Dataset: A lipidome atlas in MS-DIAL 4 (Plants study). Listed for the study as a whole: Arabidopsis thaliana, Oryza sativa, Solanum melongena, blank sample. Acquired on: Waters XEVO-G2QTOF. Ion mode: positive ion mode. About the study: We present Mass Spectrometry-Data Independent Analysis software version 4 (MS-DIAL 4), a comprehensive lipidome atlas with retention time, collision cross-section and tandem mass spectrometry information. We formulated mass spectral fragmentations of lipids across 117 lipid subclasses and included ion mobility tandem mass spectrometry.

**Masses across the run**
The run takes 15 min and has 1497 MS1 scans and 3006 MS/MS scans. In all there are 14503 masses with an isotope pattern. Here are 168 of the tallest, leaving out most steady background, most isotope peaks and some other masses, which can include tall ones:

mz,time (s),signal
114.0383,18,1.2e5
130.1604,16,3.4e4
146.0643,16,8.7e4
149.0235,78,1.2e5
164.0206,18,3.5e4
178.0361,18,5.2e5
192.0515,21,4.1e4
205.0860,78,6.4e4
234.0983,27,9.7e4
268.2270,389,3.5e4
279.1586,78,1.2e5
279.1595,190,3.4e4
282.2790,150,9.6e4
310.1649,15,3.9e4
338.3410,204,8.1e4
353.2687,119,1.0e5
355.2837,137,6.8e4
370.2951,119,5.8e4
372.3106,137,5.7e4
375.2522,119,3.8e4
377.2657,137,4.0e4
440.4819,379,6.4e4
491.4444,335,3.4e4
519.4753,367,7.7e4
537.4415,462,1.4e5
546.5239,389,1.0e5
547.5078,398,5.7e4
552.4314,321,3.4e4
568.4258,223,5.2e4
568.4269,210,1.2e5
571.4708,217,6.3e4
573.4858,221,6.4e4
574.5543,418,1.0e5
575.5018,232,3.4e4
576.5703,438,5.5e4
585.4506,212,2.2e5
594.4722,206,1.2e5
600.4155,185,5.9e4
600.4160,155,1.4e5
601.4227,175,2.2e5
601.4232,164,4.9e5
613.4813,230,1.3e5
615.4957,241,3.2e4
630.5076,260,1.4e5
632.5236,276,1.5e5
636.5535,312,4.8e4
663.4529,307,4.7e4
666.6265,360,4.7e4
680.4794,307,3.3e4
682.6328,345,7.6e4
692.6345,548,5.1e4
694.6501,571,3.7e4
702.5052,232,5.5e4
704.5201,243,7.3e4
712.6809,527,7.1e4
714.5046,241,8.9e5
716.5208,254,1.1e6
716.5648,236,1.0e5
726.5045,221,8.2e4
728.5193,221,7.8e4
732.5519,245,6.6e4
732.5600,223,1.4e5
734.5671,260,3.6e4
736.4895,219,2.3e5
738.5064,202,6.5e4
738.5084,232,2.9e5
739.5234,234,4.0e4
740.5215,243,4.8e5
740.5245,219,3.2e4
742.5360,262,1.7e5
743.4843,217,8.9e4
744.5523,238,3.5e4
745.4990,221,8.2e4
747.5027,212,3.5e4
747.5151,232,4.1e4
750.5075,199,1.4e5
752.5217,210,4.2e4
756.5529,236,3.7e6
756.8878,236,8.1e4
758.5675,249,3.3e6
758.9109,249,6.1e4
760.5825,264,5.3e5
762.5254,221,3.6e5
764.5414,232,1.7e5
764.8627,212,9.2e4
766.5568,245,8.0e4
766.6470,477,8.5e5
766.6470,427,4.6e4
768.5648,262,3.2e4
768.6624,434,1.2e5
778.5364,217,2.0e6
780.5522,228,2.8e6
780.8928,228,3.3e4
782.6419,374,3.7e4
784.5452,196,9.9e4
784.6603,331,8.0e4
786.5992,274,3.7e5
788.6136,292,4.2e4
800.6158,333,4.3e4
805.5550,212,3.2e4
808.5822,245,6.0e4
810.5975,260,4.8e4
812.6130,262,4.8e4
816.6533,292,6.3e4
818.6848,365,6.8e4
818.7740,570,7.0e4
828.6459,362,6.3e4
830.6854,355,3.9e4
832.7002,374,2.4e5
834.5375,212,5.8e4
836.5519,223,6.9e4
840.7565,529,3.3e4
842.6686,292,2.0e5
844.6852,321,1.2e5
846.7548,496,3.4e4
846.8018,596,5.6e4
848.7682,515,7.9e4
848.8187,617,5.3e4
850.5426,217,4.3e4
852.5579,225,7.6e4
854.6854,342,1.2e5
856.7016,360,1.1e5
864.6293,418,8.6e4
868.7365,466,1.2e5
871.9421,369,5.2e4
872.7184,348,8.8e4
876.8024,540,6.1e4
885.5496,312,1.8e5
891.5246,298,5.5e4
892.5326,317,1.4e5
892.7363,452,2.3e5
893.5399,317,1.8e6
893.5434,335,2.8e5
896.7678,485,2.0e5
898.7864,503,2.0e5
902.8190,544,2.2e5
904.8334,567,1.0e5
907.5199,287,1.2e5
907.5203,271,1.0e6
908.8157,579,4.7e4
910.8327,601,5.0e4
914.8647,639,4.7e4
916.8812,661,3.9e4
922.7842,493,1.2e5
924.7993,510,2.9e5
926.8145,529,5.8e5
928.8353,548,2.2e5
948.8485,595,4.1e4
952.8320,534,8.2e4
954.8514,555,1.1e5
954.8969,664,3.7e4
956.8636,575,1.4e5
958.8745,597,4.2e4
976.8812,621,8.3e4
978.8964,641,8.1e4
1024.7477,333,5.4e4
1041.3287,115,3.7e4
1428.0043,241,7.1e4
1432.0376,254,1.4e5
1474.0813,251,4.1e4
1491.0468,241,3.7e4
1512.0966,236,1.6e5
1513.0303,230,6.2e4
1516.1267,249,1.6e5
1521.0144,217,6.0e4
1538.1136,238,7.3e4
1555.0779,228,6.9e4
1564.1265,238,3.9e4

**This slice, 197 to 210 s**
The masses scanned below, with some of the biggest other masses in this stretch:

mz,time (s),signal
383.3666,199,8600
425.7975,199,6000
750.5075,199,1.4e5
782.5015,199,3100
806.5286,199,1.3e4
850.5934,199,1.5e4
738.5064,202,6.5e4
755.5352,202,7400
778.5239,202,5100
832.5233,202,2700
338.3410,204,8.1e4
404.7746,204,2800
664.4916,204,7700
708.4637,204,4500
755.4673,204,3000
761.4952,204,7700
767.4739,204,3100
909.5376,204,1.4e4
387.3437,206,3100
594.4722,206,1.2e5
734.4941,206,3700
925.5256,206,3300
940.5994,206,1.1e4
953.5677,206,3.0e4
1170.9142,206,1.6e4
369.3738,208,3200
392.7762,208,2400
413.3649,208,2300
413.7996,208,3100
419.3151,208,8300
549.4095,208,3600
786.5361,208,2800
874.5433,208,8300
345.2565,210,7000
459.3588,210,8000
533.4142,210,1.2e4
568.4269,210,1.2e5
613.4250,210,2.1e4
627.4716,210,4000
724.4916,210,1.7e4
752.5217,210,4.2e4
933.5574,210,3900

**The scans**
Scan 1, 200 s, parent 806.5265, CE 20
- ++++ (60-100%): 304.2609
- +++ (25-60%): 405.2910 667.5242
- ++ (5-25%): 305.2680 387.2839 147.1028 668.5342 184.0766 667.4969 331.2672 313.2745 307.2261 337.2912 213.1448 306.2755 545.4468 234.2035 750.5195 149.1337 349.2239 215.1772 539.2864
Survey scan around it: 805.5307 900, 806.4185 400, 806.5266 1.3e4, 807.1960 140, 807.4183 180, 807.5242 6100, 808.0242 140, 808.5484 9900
Ion formula probably C43H78NNaO9P+. Another ion of the same compound would help confirm this. (p = 0.81)

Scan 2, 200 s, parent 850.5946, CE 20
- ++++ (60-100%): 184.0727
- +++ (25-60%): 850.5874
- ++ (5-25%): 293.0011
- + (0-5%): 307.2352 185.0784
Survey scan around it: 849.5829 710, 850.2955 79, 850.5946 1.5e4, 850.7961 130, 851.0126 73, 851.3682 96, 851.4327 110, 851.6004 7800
Probably PC 40:6;O, C48H84NO9P, as [M+H]+. (p = 0.83)

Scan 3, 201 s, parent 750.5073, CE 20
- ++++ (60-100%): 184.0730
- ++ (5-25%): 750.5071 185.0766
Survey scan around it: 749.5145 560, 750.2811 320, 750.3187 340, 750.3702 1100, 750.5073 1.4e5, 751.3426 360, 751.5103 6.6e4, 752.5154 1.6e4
Ion C42H73NO8P+, likely [M+H]+ of C42H72NO8P; structure open. (p = 0.86) Class: Glycerophospholipids.

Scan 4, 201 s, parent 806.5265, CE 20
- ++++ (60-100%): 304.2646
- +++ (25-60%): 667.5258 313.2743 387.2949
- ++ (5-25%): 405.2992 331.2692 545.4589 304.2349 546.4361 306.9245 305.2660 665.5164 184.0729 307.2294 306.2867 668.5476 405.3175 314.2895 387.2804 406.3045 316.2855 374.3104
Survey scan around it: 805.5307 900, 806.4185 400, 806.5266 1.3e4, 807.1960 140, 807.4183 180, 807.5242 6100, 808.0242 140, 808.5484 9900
Probably PE 38:4;O, C43H78NO9P, as [M+Na]+. Another ion of the same compound would help confirm this. (p = 0.75)

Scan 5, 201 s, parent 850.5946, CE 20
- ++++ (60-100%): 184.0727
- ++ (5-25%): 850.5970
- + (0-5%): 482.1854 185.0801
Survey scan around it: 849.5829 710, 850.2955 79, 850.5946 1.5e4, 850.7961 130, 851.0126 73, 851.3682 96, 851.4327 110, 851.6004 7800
Ion C48H85NO9P+, likely [M+H]+ of C48H84NO9P; structure open. (p = 0.84)

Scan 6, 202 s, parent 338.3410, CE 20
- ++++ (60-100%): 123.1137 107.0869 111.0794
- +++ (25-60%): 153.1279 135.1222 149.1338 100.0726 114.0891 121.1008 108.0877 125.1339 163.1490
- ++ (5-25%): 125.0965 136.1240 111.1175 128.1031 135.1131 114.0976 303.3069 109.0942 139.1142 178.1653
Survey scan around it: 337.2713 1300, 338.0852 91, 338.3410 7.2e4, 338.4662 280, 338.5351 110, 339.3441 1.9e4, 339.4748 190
Fragment formulas: 163.1490 C12H19+, 153.1279 C10H17O+, 125.0965 C8H13O+, 111.0794 C7H11O+. Ion formula C22H44NO+; adduct and structure open. Some main peaks are unassigned, so the spectrum may be mixed.

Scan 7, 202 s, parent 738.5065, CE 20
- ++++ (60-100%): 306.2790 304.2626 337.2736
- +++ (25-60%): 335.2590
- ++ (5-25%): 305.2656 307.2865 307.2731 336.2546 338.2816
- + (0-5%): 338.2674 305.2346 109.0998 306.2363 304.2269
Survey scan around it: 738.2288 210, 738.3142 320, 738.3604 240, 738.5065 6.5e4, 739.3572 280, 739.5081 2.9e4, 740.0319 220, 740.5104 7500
Assigned ions: 337.2736 C21H37O3+, 336.2546 C20H34NO3+, 335.2590 C21H35O3+, 306.2790 C20H36NO+, 304.2626 C20H34NO+. Tentatively LNAPE 36:5|LNAPE 18:2/N-18:3, CCC=CCC=CCC=CCCCCCCCC(=O)NCCOP(=O)(O)OCC(O)COC(=O)CCCCCCCC=CCC=CCCCCC or a related isomer (C41H72NO8P, [M+H]+). (p = 0.53) Class: Glycerophospholipids.

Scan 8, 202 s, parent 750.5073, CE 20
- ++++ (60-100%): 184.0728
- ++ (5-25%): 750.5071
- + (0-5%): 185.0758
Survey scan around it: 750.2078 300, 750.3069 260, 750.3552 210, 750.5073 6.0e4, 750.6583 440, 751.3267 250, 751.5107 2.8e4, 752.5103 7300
Ion C42H73NO8P+, likely [M+H]+ of C42H72NO8P; structure open. (p = 0.86) Class: Glycerophospholipids.

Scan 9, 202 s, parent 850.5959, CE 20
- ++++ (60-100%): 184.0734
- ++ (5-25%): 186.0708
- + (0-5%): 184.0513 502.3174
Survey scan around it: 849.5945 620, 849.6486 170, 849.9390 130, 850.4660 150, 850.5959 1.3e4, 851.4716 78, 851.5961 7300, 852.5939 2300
Probably PC 40:6;O, C48H84NO9P, as [M+H]+. (p = 0.82)

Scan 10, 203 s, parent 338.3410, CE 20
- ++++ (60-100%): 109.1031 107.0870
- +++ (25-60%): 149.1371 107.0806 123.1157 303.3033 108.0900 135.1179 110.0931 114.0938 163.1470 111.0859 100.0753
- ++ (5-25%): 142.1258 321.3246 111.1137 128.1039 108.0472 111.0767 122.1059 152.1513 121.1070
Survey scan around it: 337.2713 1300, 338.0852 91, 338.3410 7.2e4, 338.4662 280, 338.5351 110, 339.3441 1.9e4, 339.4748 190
Neutral losses: H2O + NH3 to 303.3033. Small ions: 107.0806 C3H11N2O2+.

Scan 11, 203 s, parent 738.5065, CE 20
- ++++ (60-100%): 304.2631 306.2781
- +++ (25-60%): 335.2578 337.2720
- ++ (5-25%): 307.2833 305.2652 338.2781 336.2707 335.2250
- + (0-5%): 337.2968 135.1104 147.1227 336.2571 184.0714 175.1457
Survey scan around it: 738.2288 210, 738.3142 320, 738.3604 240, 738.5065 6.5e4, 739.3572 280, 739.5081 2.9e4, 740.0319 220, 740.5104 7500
Ion C41H73NO8P+, likely [M+H]+ of C41H72NO8P; structure open. (p = 0.95) Class: Glycerophospholipids.

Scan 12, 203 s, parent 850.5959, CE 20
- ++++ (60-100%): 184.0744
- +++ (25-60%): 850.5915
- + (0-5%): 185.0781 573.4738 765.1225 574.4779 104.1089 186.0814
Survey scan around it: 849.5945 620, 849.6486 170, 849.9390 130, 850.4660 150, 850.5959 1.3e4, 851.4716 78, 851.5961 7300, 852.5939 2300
Probably PC 40:6;O, C48H84NO9P, as [M+H]+. A better scan would help confirm this. (p = 0.78)

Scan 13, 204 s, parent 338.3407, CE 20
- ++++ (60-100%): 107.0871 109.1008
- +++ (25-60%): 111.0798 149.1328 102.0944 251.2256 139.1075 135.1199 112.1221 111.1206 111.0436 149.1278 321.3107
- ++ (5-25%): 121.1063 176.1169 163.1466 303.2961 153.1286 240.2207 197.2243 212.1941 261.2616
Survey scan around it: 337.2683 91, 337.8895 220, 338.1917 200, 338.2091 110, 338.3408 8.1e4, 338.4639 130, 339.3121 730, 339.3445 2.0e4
Ion formula probably C22H44NO+. A better scan would help confirm this. Some main peaks are unassigned, so the spectrum may be mixed.

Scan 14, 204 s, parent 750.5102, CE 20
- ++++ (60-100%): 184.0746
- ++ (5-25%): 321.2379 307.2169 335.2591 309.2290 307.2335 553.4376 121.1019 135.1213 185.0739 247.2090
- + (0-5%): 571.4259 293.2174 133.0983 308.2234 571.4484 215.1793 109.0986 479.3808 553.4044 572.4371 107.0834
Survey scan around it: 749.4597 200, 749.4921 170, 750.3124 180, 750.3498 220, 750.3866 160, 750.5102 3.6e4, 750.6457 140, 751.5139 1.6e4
Peaks explained: 571.4259 C36H60O3P+, 335.2591 C21H35O3+. A weak lead: PC 34:5;O, C42H74NO9P, [M+H-H2O]+. (p = 0.56)

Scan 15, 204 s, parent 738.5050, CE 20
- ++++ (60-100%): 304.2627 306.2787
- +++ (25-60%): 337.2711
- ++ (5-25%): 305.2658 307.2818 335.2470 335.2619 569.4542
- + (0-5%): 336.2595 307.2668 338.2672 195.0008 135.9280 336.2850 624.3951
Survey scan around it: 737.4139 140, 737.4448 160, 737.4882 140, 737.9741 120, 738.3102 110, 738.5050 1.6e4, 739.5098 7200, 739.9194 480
Assigned ions: 337.2711 C21H37O3+, 306.2787 C20H36NO+, 304.2627 C20H34NO+. Tentatively LNAPE 36:5|LNAPE 18:2/N-18:3, CCC=CCC=CCC=CCCCCCCCC(=O)NCCOP(=O)(O)OCC(O)COC(=O)CCCCCCCC=CCC=CCCCCC or a related isomer (C41H72NO8P, [M+H]+). (p = 0.53) Class: Glycerophospholipids.

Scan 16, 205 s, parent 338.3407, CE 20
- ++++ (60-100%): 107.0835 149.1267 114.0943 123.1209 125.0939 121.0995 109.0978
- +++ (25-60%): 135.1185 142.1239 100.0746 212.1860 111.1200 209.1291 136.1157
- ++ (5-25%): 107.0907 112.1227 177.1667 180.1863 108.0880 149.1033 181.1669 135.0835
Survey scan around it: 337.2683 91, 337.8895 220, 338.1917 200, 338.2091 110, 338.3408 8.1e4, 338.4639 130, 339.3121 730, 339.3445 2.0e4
Ion formula probably C22H44NO+. Some main peaks are unassigned, so the spectrum may be mixed.

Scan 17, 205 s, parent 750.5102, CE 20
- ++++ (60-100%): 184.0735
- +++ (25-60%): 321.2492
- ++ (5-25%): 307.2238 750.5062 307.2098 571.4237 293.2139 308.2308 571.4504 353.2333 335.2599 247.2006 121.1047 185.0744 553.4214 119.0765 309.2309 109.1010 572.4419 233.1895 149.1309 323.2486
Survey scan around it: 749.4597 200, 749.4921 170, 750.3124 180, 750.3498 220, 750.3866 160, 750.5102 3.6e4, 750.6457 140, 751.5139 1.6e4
Peaks explained: 353.2333 C20H33O5+, 184.0735 C5H15NO4P+, 109.1010 C8H13+. A weak lead: PC 34:5;O, C42H74NO9P, [M+H-H2O]+. (p = 0.52)

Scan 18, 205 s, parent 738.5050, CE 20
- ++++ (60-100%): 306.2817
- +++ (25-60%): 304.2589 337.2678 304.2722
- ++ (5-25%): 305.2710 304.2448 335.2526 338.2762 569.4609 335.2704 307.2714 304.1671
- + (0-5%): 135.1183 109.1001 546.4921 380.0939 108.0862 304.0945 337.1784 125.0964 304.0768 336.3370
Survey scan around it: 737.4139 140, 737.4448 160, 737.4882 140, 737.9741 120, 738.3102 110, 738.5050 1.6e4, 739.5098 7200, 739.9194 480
Ion formula C41H73NO8P+; adduct and structure open.

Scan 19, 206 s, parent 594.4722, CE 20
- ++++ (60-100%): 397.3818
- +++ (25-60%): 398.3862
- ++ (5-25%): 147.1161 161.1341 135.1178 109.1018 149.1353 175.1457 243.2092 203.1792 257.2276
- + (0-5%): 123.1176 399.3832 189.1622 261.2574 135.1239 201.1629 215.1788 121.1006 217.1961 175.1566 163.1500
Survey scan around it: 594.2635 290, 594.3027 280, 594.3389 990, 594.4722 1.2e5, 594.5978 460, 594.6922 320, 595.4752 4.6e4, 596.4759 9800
Assigned ions: 397.3818 C29H49+, 257.2276 C19H29+, 243.2092 C18H27+, 109.1018 C8H13+. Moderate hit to Daucosterol, CC(C)C(CC)CCC(C)C1CCC2C3CC=C4CC(OC5OC(CO)C(O)C(O)C5O)CCC4(C)C3CCC12C; C35H60O6 as [M+NH4]+. The formula is firmer than the structure. Belongs to Lipids and lipid-like molecules / Steroids and steroid derivatives.

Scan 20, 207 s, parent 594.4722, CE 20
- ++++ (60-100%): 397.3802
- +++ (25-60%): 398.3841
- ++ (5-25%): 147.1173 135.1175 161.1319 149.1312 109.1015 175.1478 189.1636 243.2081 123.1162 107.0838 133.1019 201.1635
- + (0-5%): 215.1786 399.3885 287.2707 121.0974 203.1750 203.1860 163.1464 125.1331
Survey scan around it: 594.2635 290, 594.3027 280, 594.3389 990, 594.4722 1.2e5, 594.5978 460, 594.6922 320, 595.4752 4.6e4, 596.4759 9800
Peaks explained: 397.3802 C29H49+, 161.1319 C12H17+, 149.1312 C11H17+, 147.1173 C11H15+. Tentatively Daucosterol, CCC(CCC(C)C1CCC2C3CC=C4CC(OC5OC(CO)C(O)C(O)C5O)CCC4(C)C3CCC12C)C(C)C or a related isomer (C35H60O6, [M+NH4]+). (p = 0.56) Class: Steroids and steroid derivatives.

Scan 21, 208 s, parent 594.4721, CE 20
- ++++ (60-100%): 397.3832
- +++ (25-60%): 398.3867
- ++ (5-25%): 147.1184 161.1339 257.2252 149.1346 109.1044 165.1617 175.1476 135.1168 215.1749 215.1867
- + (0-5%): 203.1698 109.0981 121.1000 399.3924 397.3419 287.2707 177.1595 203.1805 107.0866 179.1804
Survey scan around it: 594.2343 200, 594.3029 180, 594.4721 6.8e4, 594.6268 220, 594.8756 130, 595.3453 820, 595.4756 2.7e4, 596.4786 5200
Fragments: 397.3832 C29H49+, 287.2707 C21H35+, 257.2252 C19H29+, 175.1476 C13H19+. Tentatively Daucosterol, CCC(CCC(C)C1CCC2C3CC=C4CC(OC5OC(CO)C(O)C(O)C5O)CCC4(C)C3CCC12C)C(C)C or a related isomer (C35H60O6, [M+NH4]+). (p = 0.56). Class: Steroids and steroid derivatives.
Chance of each structure for C35H60O6 [M+NH4]+:
- Daucosterol, CCC(CCC(C)C1CCC2C3CC=C4CC(OC5OC(CO)C(O)C(O)C5O)CCC4(C)C3CCC12C)C(C)C 0.26
- other 0.74

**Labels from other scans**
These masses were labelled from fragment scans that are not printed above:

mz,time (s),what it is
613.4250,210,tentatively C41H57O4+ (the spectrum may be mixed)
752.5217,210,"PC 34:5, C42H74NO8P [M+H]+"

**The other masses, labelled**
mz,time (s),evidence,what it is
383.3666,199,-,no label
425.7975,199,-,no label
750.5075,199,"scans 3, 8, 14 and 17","tentatively PC 34:5;O, C42H74NO9P [M+H-H2O]+"
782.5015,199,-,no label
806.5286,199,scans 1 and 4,"likely PE 38:4;O, C43H78NO9P [M+Na]+"
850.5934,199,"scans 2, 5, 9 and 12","likely PC 40:6;O, C48H84NO9P [M+H]+"
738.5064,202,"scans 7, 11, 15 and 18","tentatively LNAPE 36:5|LNAPE 18:2/N-18:3 or an isomer, C41H72NO8P [M+H]+"
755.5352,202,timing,probably [M+NH4]+ of the molecule that gives 738.5064 (tentatively LNAPE 36:5|LNAPE 18:2/N-18:3 or an isomer)
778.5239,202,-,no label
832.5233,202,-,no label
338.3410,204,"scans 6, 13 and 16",probably C22H44NO+ (the spectrum may be mixed)
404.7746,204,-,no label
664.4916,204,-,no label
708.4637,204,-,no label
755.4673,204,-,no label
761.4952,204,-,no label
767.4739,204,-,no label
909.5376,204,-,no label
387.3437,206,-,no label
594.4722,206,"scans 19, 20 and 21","tentatively Daucosterol or an isomer, C35H60O6 [M+NH4]+"
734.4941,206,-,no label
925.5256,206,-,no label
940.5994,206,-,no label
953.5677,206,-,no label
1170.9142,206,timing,probably [2M+NH4]+ of the molecule that gives 594.4722 (tentatively Daucosterol or an isomer)
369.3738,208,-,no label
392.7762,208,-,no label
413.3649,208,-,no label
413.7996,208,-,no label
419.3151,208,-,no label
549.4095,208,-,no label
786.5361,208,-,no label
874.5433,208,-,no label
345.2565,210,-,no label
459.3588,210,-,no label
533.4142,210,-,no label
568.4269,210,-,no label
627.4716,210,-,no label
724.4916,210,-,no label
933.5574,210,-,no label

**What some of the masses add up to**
- At 202 s, 2 masses probably come from one molecule, tentatively LNAPE 36:5|LNAPE 18:2/N-18:3 or an isomer (C41H72NO8P): 738.5064 [M+H]+ and 755.5352 [M+NH4]+.
- At 206 s, 2 masses probably come from one molecule, tentatively Daucosterol or an isomer (C35H60O6): 594.4722 [M+NH4]+ and 1170.9142 [2M+NH4]+.